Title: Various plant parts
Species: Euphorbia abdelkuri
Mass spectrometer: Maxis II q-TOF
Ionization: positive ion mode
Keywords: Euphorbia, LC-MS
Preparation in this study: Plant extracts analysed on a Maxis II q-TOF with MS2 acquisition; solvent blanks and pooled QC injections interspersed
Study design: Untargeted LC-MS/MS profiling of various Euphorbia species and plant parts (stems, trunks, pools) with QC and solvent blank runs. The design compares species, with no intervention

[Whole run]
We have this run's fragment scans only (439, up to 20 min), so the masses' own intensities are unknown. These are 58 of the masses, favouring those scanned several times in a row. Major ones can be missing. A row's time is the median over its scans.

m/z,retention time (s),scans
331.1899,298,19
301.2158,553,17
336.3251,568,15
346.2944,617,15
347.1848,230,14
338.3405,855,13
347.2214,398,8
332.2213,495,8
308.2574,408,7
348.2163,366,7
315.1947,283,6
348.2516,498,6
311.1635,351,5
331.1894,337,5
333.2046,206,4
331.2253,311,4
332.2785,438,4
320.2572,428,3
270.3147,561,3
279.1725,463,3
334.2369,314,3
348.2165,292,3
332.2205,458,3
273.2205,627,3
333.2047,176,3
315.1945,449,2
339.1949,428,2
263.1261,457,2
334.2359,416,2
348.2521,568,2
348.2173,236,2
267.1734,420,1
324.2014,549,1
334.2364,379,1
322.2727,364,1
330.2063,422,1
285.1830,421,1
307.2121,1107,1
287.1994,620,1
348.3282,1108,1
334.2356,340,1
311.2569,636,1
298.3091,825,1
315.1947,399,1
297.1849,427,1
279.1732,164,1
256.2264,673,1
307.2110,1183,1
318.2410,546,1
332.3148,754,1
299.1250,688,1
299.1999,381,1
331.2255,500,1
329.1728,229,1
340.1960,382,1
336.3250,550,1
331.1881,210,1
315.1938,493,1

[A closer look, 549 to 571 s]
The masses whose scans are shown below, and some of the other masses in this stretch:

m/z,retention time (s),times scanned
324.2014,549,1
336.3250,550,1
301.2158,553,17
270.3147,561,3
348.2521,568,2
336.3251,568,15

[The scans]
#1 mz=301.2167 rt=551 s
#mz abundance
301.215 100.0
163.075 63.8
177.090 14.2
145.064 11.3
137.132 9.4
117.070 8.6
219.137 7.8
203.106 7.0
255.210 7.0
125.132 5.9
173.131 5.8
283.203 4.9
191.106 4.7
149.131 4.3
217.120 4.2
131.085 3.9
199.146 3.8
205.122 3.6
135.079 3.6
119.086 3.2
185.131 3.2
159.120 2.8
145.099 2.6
Likely formula C20H28O2 ([M+H]+, ion C20H29O2+). (p = 0.80).
Annotated peaks:
- 117.070 C9H9+ (C11H20O2 lost)
- 119.086 C9H11+ (C11H18O2 lost)
- 125.132 C9H17+ (C11H12O2 lost)
- 131.085 C10H11+ (C10H18O2 lost)
- 135.079 C9H11O+ (C11H18O lost)
- 137.132 C10H17+ (C10H12O2 lost)
- 145.064 C10H9O+ (C10H20O lost)
- 149.131 C11H17+ (C9H12O2 lost)
- 163.075 C10H11O2+ (C10H18 lost)
- 173.131 C13H17+ (C7H12O2 lost)
- 177.090 C11H13O2+ (C9H16 lost)
- 185.131 C14H17+ (C6H12O2 lost)
- 191.106 C12H15O2+ (C8H14 lost)
- 199.146 C15H19+ (C5H10O2 lost)
- 203.106 C13H15O2+ (C7H14 lost)
- 205.122 C13H17O2+ (C7H12 lost)
- 217.120 C14H17O2+ (C6H12 lost)
- 219.137 C14H19O2+ (C6H10 lost)
- 255.210 C19H27+ (CH2O2 lost)
- 283.203 C20H27O+ (H2O lost)
- 301.215 C20H29O2+ (precursor)
Possible structures for C20H28O2 [M+H]+ (probability):
- Jolkinolide E, CC1=C2C=C3CCC4C(C)(C)CCCC4(C)C3CC2OC1=O 14%
- CC1(C)CCCC2(C)C3CC(C4=CCOC4=O)CC3=CCC12 4%
- none of these 82%

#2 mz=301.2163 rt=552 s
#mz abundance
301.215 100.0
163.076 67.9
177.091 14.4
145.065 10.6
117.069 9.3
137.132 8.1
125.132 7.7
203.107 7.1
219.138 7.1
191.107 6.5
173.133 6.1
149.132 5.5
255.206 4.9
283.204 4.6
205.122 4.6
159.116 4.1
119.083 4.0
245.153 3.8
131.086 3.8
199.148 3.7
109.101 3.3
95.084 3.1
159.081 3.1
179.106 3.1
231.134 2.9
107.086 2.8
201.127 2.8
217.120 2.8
Tentative composition C20H29O2+. (p = 0.80).
Annotated peaks:
- 95.084 C7H11+
- 107.086 C8H11+ (C12H18O2 lost)
- 109.101 C8H13+ (C12H16O2 lost)
- 117.069 C9H9+ (C11H20O2 lost)
- 119.083 C9H11+ (C11H18O2 lost)
- 125.132 C9H17+ (C11H12O2 lost)
- 131.086 C10H11+ (C10H18O2 lost)
- 137.132 C10H17+ (C10H12O2 lost)
- 145.065 C10H9O+ (C10H20O lost)
- 149.132 C11H17+ (C9H12O2 lost)
- 159.081 C11H11O+ (C9H18O lost)
- 159.116 C12H15+ (C8H14O2 lost)
- 163.076 C10H11O2+ (C10H18 lost)
- 173.133 C13H17+ (C7H12O2 lost)
- 177.091 C11H13O2+ (C9H16 lost)
- 179.106 C11H15O2+ (C9H14 lost)
- 191.107 C12H15O2+ (C8H14 lost)
- 199.148 C15H19+ (C5H10O2 lost)
- 201.127 C14H17O+ (C6H12O lost)
- 203.107 C13H15O2+ (C7H14 lost)
- 205.122 C13H17O2+ (C7H12 lost)
- 217.120 C14H17O2+ (C6H12 lost)
- 219.138 C14H19O2+ (C6H10 lost)
- 245.153 C16H21O2+ (C4H8 lost)
- 283.204 C20H27O+ (H2O lost)
- 301.215 C20H29O2+ (precursor)

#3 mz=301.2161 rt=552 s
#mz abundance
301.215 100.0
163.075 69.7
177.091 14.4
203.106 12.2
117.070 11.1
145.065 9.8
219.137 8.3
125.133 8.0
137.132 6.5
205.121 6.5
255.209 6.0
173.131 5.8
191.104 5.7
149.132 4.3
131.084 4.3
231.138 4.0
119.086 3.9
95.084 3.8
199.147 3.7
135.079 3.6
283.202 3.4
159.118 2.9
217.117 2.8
Likely formula C20H28O2 ([M+H]+, ion C20H29O2+). (p = 0.80).
Annotated peaks:
- 95.084 C7H11+
- 117.070 C9H9+ (C11H20O2 lost)
- 119.086 C9H11+ (C11H18O2 lost)
- 125.133 C9H17+ (C11H12O2 lost)
- 131.084 C10H11+ (C10H18O2 lost)
- 135.079 C9H11O+ (C11H18O lost)
- 137.132 C10H17+ (C10H12O2 lost)
- 145.065 C10H9O+ (C10H20O lost)
- 149.132 C11H17+ (C9H12O2 lost)
- 159.118 C12H15+ (C8H14O2 lost)
- 163.075 C10H11O2+ (C10H18 lost)
- 173.131 C13H17+ (C7H12O2 lost)
- 177.091 C11H13O2+ (C9H16 lost)
- 199.147 C15H19+ (C5H10O2 lost)
- 203.106 C13H15O2+ (C7H14 lost)
- 205.121 C13H17O2+ (C7H12 lost)
- 219.137 C14H19O2+ (C6H10 lost)
- 231.138 C15H19O2+ (C5H10 lost)
- 255.209 C19H27+ (CH2O2 lost)
- 283.202 C20H27O+ (H2O lost)
- 301.215 C20H29O2+ (precursor)
Possible structures for C20H28O2 [M+H]+ (probability):
- Jolkinolide E, CC1=C2C=C3CCC4C(C)(C)CCCC4(C)C3CC2OC1=O 14%
- CC1(C)CCCC2(C)C3CC(C4=CCOC4=O)CC3=CCC12 4%
- none of these 82%

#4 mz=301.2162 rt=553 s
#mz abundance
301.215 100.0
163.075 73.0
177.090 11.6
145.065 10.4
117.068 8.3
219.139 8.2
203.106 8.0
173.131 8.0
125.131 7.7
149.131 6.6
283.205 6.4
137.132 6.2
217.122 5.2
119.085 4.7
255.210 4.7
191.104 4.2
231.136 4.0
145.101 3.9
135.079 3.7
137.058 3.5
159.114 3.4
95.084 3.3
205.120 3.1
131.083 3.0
Likely formula C20H28O2 ([M+H]+, ion C20H29O2+). (p = 0.80).
Annotated peaks:
- 95.084 C7H11+
- 117.068 C9H9+ (C11H20O2 lost)
- 119.085 C9H11+ (C11H18O2 lost)
- 125.131 C9H17+ (C11H12O2 lost)
- 135.079 C9H11O+ (C11H18O lost)
- 137.058 C8H9O2+ (C12H20 lost)
- 137.132 C10H17+ (C10H12O2 lost)
- 145.065 C10H9O+ (C10H20O lost)
- 145.101 C11H13+ (C9H16O2 lost)
- 149.131 C11H17+ (C9H12O2 lost)
- 163.075 C10H11O2+ (C10H18 lost)
- 173.131 C13H17+ (C7H12O2 lost)
- 177.090 C11H13O2+ (C9H16 lost)
- 203.106 C13H15O2+ (C7H14 lost)
- 205.120 C13H17O2+ (C7H12 lost)
- 217.122 C14H17O2+ (C6H12 lost)
- 219.139 C14H19O2+ (C6H10 lost)
- 231.136 C15H19O2+ (C5H10 lost)
- 255.210 C19H27+ (CH2O2 lost)
- 283.205 C20H27O+ (H2O lost)
- 301.215 C20H29O2+ (precursor)
Possible structures for C20H28O2 [M+H]+ (probability):
- Jolkinolide E, CC1=C2C=C3CCC4C(C)(C)CCCC4(C)C3CC2OC1=O 14%
- CC1(C)CCCC2(C)C3CC(C4=CCOC4=O)CC3=CCC12 4%
- none of these 82%

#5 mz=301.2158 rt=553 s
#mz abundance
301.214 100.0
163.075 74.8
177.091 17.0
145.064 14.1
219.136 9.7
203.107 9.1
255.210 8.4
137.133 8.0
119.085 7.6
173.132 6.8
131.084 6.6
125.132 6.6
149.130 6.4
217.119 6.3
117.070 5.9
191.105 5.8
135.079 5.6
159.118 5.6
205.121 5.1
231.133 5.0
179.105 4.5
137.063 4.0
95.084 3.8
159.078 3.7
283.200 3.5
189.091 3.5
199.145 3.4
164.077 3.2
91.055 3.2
Likely formula C20H28O2 ([M+H]+, ion C20H29O2+). (p = 0.80).
Annotated peaks:
- 91.055 C7H7+
- 95.084 C7H11+
- 117.070 C9H9+ (C11H20O2 lost)
- 119.085 C9H11+ (C11H18O2 lost)
- 125.132 C9H17+ (C11H12O2 lost)
- 131.084 C10H11+ (C10H18O2 lost)
- 135.079 C9H11O+ (C11H18O lost)
- 137.133 C10H17+ (C10H12O2 lost)
- 145.064 C10H9O+ (C10H20O lost)
- 159.078 C11H11O+ (C9H18O lost)
- 159.118 C12H15+ (C8H14O2 lost)
- 163.075 C10H11O2+ (C10H18 lost)
- 173.132 C13H17+ (C7H12O2 lost)
- 177.091 C11H13O2+ (C9H16 lost)
- 179.105 C11H15O2+ (C9H14 lost)
- 189.091 C12H13O2+ (C8H16 lost)
- 191.105 C12H15O2+ (C8H14 lost)
- 199.145 C15H19+ (C5H10O2 lost)
- 203.107 C13H15O2+ (C7H14 lost)
- 205.121 C13H17O2+ (C7H12 lost)
- 219.136 C14H19O2+ (C6H10 lost)
- 255.210 C19H27+ (CH2O2 lost)
- 301.214 C20H29O2+ (precursor)
Possible structures for C20H28O2 [M+H]+ (probability):
- Jolkinolide E, CC1=C2C=C3CCC4C(C)(C)CCCC4(C)C3CC2OC1=O 14%
- CC1(C)CCCC2(C)C3CC(C4=CCOC4=O)CC3=CCC12 4%
- none of these 82%

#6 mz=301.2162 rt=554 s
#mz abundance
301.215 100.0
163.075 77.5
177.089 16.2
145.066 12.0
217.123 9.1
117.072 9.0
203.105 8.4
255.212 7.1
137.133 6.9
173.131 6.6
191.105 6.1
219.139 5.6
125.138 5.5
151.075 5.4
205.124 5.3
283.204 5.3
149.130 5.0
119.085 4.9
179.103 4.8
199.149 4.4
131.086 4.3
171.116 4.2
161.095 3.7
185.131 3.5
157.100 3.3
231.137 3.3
Likely formula C20H28O2 ([M+H]+, ion C20H29O2+). (p = 0.80).
Annotated peaks:
- 119.085 C9H11+ (C11H18O2 lost)
- 131.086 C10H11+ (C10H18O2 lost)
- 137.133 C10H17+ (C10H12O2 lost)
- 145.066 C10H9O+ (C10H20O lost)
- 149.130 C11H17+ (C9H12O2 lost)
- 151.075 C9H11O2+ (C11H18 lost)
- 157.100 C12H13+ (C8H16O2 lost)
- 161.095 C11H13O+ (C9H16O lost)
- 163.075 C10H11O2+ (C10H18 lost)
- 171.116 C13H15+ (C7H14O2 lost)
- 173.131 C13H17+ (C7H12O2 lost)
- 177.089 C11H13O2+ (C9H16 lost)
- 185.131 C14H17+ (C6H12O2 lost)
- 191.105 C12H15O2+ (C8H14 lost)
- 199.149 C15H19+ (C5H10O2 lost)
- 203.105 C13H15O2+ (C7H14 lost)
- 217.123 C14H17O2+ (C6H12 lost)
- 219.139 C14H19O2+ (C6H10 lost)
- 231.137 C15H19O2+ (C5H10 lost)
- 255.212 C19H27+ (CH2O2 lost)
- 283.204 C20H27O+ (H2O lost)
- 301.215 C20H29O2+ (precursor)
Possible structures for C20H28O2 [M+H]+ (probability):
- Jolkinolide E, CC1=C2C=C3CCC4C(C)(C)CCCC4(C)C3CC2OC1=O 14%
- CC1(C)CCCC2(C)C3CC(C4=CCOC4=O)CC3=CCC12 4%
- none of these 82%

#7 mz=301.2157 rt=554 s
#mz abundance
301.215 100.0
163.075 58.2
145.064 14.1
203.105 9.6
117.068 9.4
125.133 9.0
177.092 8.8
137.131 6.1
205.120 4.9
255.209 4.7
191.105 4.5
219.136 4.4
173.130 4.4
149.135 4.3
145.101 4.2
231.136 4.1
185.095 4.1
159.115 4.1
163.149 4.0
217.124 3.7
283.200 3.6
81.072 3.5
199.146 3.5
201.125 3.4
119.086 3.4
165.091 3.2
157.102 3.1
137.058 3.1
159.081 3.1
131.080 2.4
Likely formula C20H28O2 ([M+H]+, ion C20H29O2+). (p = 0.79).
Annotated peaks:
- 117.068 C9H9+ (C11H20O2 lost)
- 119.086 C9H11+ (C11H18O2 lost)
- 125.133 C9H17+ (C11H12O2 lost)
- 137.058 C8H9O2+ (C12H20 lost)
- 137.131 C10H17+ (C10H12O2 lost)
- 145.064 C10H9O+ (C10H20O lost)
- 145.101 C11H13+ (C9H16O2 lost)
- 157.102 C12H13+ (C8H16O2 lost)
- 159.081 C11H11O+ (C9H18O lost)
- 159.115 C12H15+ (C8H14O2 lost)
- 163.075 C10H11O2+ (C10H18 lost)
- 163.149 C12H19+ (C8H10O2 lost)
- 165.091 C10H13O2+ (C10H16 lost)
- 173.130 C13H17+ (C7H12O2 lost)
- 177.092 C11H13O2+ (C9H16 lost)
- 185.095 C13H13O+ (C7H16O lost)
- 191.105 C12H15O2+ (C8H14 lost)
- 199.146 C15H19+ (C5H10O2 lost)
- 203.105 C13H15O2+ (C7H14 lost)
- 205.120 C13H17O2+ (C7H12 lost)
- 217.124 C14H17O2+ (C6H12 lost)
- 219.136 C14H19O2+ (C6H10 lost)
- 231.136 C15H19O2+ (C5H10 lost)
- 255.209 C19H27+ (CH2O2 lost)
- 301.215 C20H29O2+ (precursor)
Possible structures for C20H28O2 [M+H]+ (probability):
- Jolkinolide E, CC1=C2C=C3CCC4C(C)(C)CCCC4(C)C3CC2OC1=O 14%
- CC1(C)CCCC2(C)C3CC(C4=CCOC4=O)CC3=CCC12 4%
- none of these 82%

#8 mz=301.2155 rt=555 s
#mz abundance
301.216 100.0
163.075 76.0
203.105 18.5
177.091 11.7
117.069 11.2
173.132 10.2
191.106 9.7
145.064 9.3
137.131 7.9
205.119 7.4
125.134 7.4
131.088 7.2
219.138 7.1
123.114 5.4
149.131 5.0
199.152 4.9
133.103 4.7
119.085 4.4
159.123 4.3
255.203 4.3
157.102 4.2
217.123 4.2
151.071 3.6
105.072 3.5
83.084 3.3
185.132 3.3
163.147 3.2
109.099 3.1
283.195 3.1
Likely formula C20H28O2 ([M+H]+, ion C20H29O2+). (p = 0.78).
Annotated peaks:
- 83.084 C6H11+
- 117.069 C9H9+ (C11H20O2 lost)
- 119.085 C9H11+ (C11H18O2 lost)
- 137.131 C10H17+ (C10H12O2 lost)
- 145.064 C10H9O+ (C10H20O lost)
- 149.131 C11H17+ (C9H12O2 lost)
- 157.102 C12H13+ (C8H16O2 lost)
- 163.075 C10H11O2+ (C10H18 lost)
- 163.147 C12H19+ (C8H10O2 lost)
- 173.132 C13H17+ (C7H12O2 lost)
- 177.091 C11H13O2+ (C9H16 lost)
- 185.132 C14H17+ (C6H12O2 lost)
- 191.106 C12H15O2+ (C8H14 lost)
- 203.105 C13H15O2+ (C7H14 lost)
- 205.119 C13H17O2+ (C7H12 lost)
- 217.123 C14H17O2+ (C6H12 lost)
- 219.138 C14H19O2+ (C6H10 lost)
- 301.216 C20H29O2+ (precursor)
Possible structures for C20H28O2 [M+H]+ (probability):
- Jolkinolide E, CC1=C2C=C3CCC4C(C)(C)CCCC4(C)C3CC2OC1=O 14%
- CC1(C)CCCC2(C)C3CC(C4=CCOC4=O)CC3=CCC12 4%
- none of these 82%

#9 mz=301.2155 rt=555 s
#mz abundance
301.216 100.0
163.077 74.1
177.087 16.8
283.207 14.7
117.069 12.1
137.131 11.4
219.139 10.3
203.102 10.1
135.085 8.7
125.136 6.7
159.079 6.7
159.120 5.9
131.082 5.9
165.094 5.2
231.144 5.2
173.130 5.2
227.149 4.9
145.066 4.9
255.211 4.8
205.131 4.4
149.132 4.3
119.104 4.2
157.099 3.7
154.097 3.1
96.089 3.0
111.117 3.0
Likely formula C20H28O2 ([M+H]+, ion C20H29O2+). (p = 0.76).
Annotated peaks:
- 111.117 C8H15+ (C12H14O2 lost)
- 117.069 C9H9+ (C11H20O2 lost)
- 137.131 C10H17+ (C10H12O2 lost)
- 145.066 C10H9O+ (C10H20O lost)
- 149.132 C11H17+ (C9H12O2 lost)
- 157.099 C12H13+ (C8H16O2 lost)
- 159.079 C11H11O+ (C9H18O lost)
- 163.077 C10H11O2+ (C10H18 lost)
- 219.139 C14H19O2+ (C6H10 lost)
- 255.211 C19H27+ (CH2O2 lost)
- 283.207 C20H27O+ (H2O lost)
- 301.216 C20H29O2+ (precursor)
Possible structures for C20H28O2 [M+H]+ (probability):
- Jolkinolide E, CC1=C2C=C3CCC4C(C)(C)CCCC4(C)C3CC2OC1=O 13%
- CC1(C)CCCC2(C)C3CC(C4=CCOC4=O)CC3=CCC12 4%
- none of these 83%

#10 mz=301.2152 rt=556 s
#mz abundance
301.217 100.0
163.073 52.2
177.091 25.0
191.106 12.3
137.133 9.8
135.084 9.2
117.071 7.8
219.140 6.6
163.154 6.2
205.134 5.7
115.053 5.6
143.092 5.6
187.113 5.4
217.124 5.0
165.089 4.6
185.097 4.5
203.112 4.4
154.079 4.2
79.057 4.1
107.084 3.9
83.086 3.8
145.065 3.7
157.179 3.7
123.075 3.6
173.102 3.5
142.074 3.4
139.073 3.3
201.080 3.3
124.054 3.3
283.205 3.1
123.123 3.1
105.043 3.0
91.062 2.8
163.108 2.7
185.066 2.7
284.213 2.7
Likely formula C20H28O2 ([M+H]+, ion C20H29O2+). (p = 0.84).
Annotated peaks:
- 83.086 C6H11+
- 107.084 C8H11+ (C12H18O2 lost)
- 115.053 C9H7+ (C11H22O2 lost)
- 117.071 C9H9+ (C11H20O2 lost)
- 137.133 C10H17+ (C10H12O2 lost)
- 139.073 C8H11O2+ (C12H18 lost)
- 145.065 C10H9O+ (C10H20O lost)
- 163.073 C10H11O2+ (C10H18 lost)
- 165.089 C10H13O2+ (C10H16 lost)
- 177.091 C11H13O2+ (C9H16 lost)
- 185.097 C13H13O+ (C7H16O lost)
- 187.113 C13H15O+ (C7H14O lost)
- 191.106 C12H15O2+ (C8H14 lost)
- 217.124 C14H17O2+ (C6H12 lost)
- 219.140 C14H19O2+ (C6H10 lost)
- 283.205 C20H27O+ (H2O lost)
- 301.217 C20H29O2+ (precursor)

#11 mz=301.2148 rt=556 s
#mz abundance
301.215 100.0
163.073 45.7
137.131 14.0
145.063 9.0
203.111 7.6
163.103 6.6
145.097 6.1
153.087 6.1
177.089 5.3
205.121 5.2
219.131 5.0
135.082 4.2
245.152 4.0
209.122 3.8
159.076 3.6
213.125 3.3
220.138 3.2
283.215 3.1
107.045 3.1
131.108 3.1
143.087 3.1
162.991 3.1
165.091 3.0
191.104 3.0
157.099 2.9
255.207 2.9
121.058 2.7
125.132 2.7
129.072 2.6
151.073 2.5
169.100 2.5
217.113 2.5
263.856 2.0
Likely formula C20H28O2 ([M+H]+, ion C20H29O2+). (p = 0.89).
Annotated peaks:
- 125.132 C9H17+ (C11H12O2 lost)
- 131.108 C7H15O2+ (C13H14 lost)
- 135.082 C9H11O+ (C11H18O lost)
- 137.131 C10H17+ (C10H12O2 lost)
- 143.087 C11H11+ (C9H18O2 lost)
- 145.063 C10H9O+ (C10H20O lost)
- 151.073 C9H11O2+ (C11H18 lost)
- 163.073 C10H11O2+ (C10H18 lost)
- 165.091 C10H13O2+ (C10H16 lost)
- 169.100 C13H13+ (C7H16O2 lost)
- 177.089 C11H13O2+ (C9H16 lost)
- 205.121 C13H17O2+ (C7H12 lost)
- 213.125 C15H17O+ (C5H12O lost)
- 245.152 C16H21O2+ (C4H8 lost)
- 301.215 C20H29O2+ (precursor)

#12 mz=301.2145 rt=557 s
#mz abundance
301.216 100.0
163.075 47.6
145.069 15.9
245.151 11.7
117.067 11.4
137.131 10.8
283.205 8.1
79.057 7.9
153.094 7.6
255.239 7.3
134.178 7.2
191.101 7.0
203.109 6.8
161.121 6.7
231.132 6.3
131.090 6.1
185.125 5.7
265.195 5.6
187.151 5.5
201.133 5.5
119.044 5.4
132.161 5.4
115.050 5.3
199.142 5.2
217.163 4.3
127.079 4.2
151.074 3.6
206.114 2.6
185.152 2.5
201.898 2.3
Likely formula C20H28O2 ([M+H]+, ion C20H29O2+).

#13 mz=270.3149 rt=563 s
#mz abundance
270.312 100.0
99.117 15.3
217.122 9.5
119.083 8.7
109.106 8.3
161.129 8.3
Tentative composition C18H40N+.

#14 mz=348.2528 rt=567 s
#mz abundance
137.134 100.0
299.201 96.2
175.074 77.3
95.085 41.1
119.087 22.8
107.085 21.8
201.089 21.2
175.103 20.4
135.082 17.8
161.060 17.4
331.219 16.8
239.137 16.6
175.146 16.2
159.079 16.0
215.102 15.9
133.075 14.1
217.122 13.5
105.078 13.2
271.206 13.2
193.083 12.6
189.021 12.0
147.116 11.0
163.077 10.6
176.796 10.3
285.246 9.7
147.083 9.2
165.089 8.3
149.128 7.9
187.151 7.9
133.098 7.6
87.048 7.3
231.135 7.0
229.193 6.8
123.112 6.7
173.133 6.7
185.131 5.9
Likely formula C21H30O3 ([M+NH4]+, ion C21H34NO3+). A better scan would help confirm this. (p = 0.92).
Annotated peaks:
- 95.085 C7H11+
- 107.085 C8H11+
- 119.087 C9H11+
- 137.134 C10H17+
- 147.116 C11H15+
- 159.079 C11H11O+ (C10H23NO2 lost)
- 161.060 C10H9O2+ (C11H25NO lost)
- 165.089 C10H13O2+ (C11H21NO lost)
- 173.133 C13H17+ (C8H17NO3 lost)
- 175.074 C11H11O2+ (C10H23NO lost)
- 175.146 C13H19+ (C8H15NO3 lost)
- 185.131 C14H17+ (C7H17NO3 lost)
- 193.083 C11H13O3+ (C10H21N lost)
- 217.122 C14H17O2+ (C7H17NO lost)
- 229.193 C17H25+ (C4H9NO3 lost)
- 231.135 C15H19O2+ (C6H15NO lost)
- 271.206 C19H27O+ (C2H7NO2 lost)
- 299.201 C20H27O2+

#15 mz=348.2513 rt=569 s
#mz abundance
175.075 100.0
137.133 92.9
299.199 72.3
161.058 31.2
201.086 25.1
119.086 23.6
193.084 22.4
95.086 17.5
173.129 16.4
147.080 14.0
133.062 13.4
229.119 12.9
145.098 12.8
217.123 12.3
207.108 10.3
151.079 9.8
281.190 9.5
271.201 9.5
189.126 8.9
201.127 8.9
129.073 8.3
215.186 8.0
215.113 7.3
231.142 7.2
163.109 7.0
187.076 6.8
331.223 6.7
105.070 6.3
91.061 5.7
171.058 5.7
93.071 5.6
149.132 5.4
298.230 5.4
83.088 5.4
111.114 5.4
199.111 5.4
Likely formula C21H30O3 ([M+NH4]+, ion C21H34NO3+). (p = 0.99).
Annotated peaks:
- 93.071 C7H9+
- 95.086 C7H11+
- 105.070 C8H9+
- 119.086 C9H11+
- 137.133 C10H17+
- 147.080 C10H11O+
- 149.132 C11H17+ (C10H17NO3 lost)
- 161.058 C10H9O2+ (C11H25NO lost)
- 175.075 C11H11O2+ (C10H23NO lost)
- 187.076 C12H11O2+
- 189.126 C13H17O+ (C8H17NO2 lost)
- 193.084 C11H13O3+ (C10H21N lost)
- 201.127 C14H17O+ (C7H17NO2 lost)
- 217.123 C14H17O2+ (C7H17NO lost)
- 281.190 C20H25O+
- 299.199 C20H27O2+
- 331.223 C21H31O3+ (NH3 lost)

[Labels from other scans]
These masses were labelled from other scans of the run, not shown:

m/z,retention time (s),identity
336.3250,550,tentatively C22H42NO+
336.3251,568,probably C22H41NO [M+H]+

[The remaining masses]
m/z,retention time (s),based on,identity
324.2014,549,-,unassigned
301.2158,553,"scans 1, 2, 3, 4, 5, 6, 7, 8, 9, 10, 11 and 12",probably C20H28O2 [M+H]+
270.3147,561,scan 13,tentatively C18H40N+
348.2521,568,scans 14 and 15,probably C21H30O3 [M+NH4]+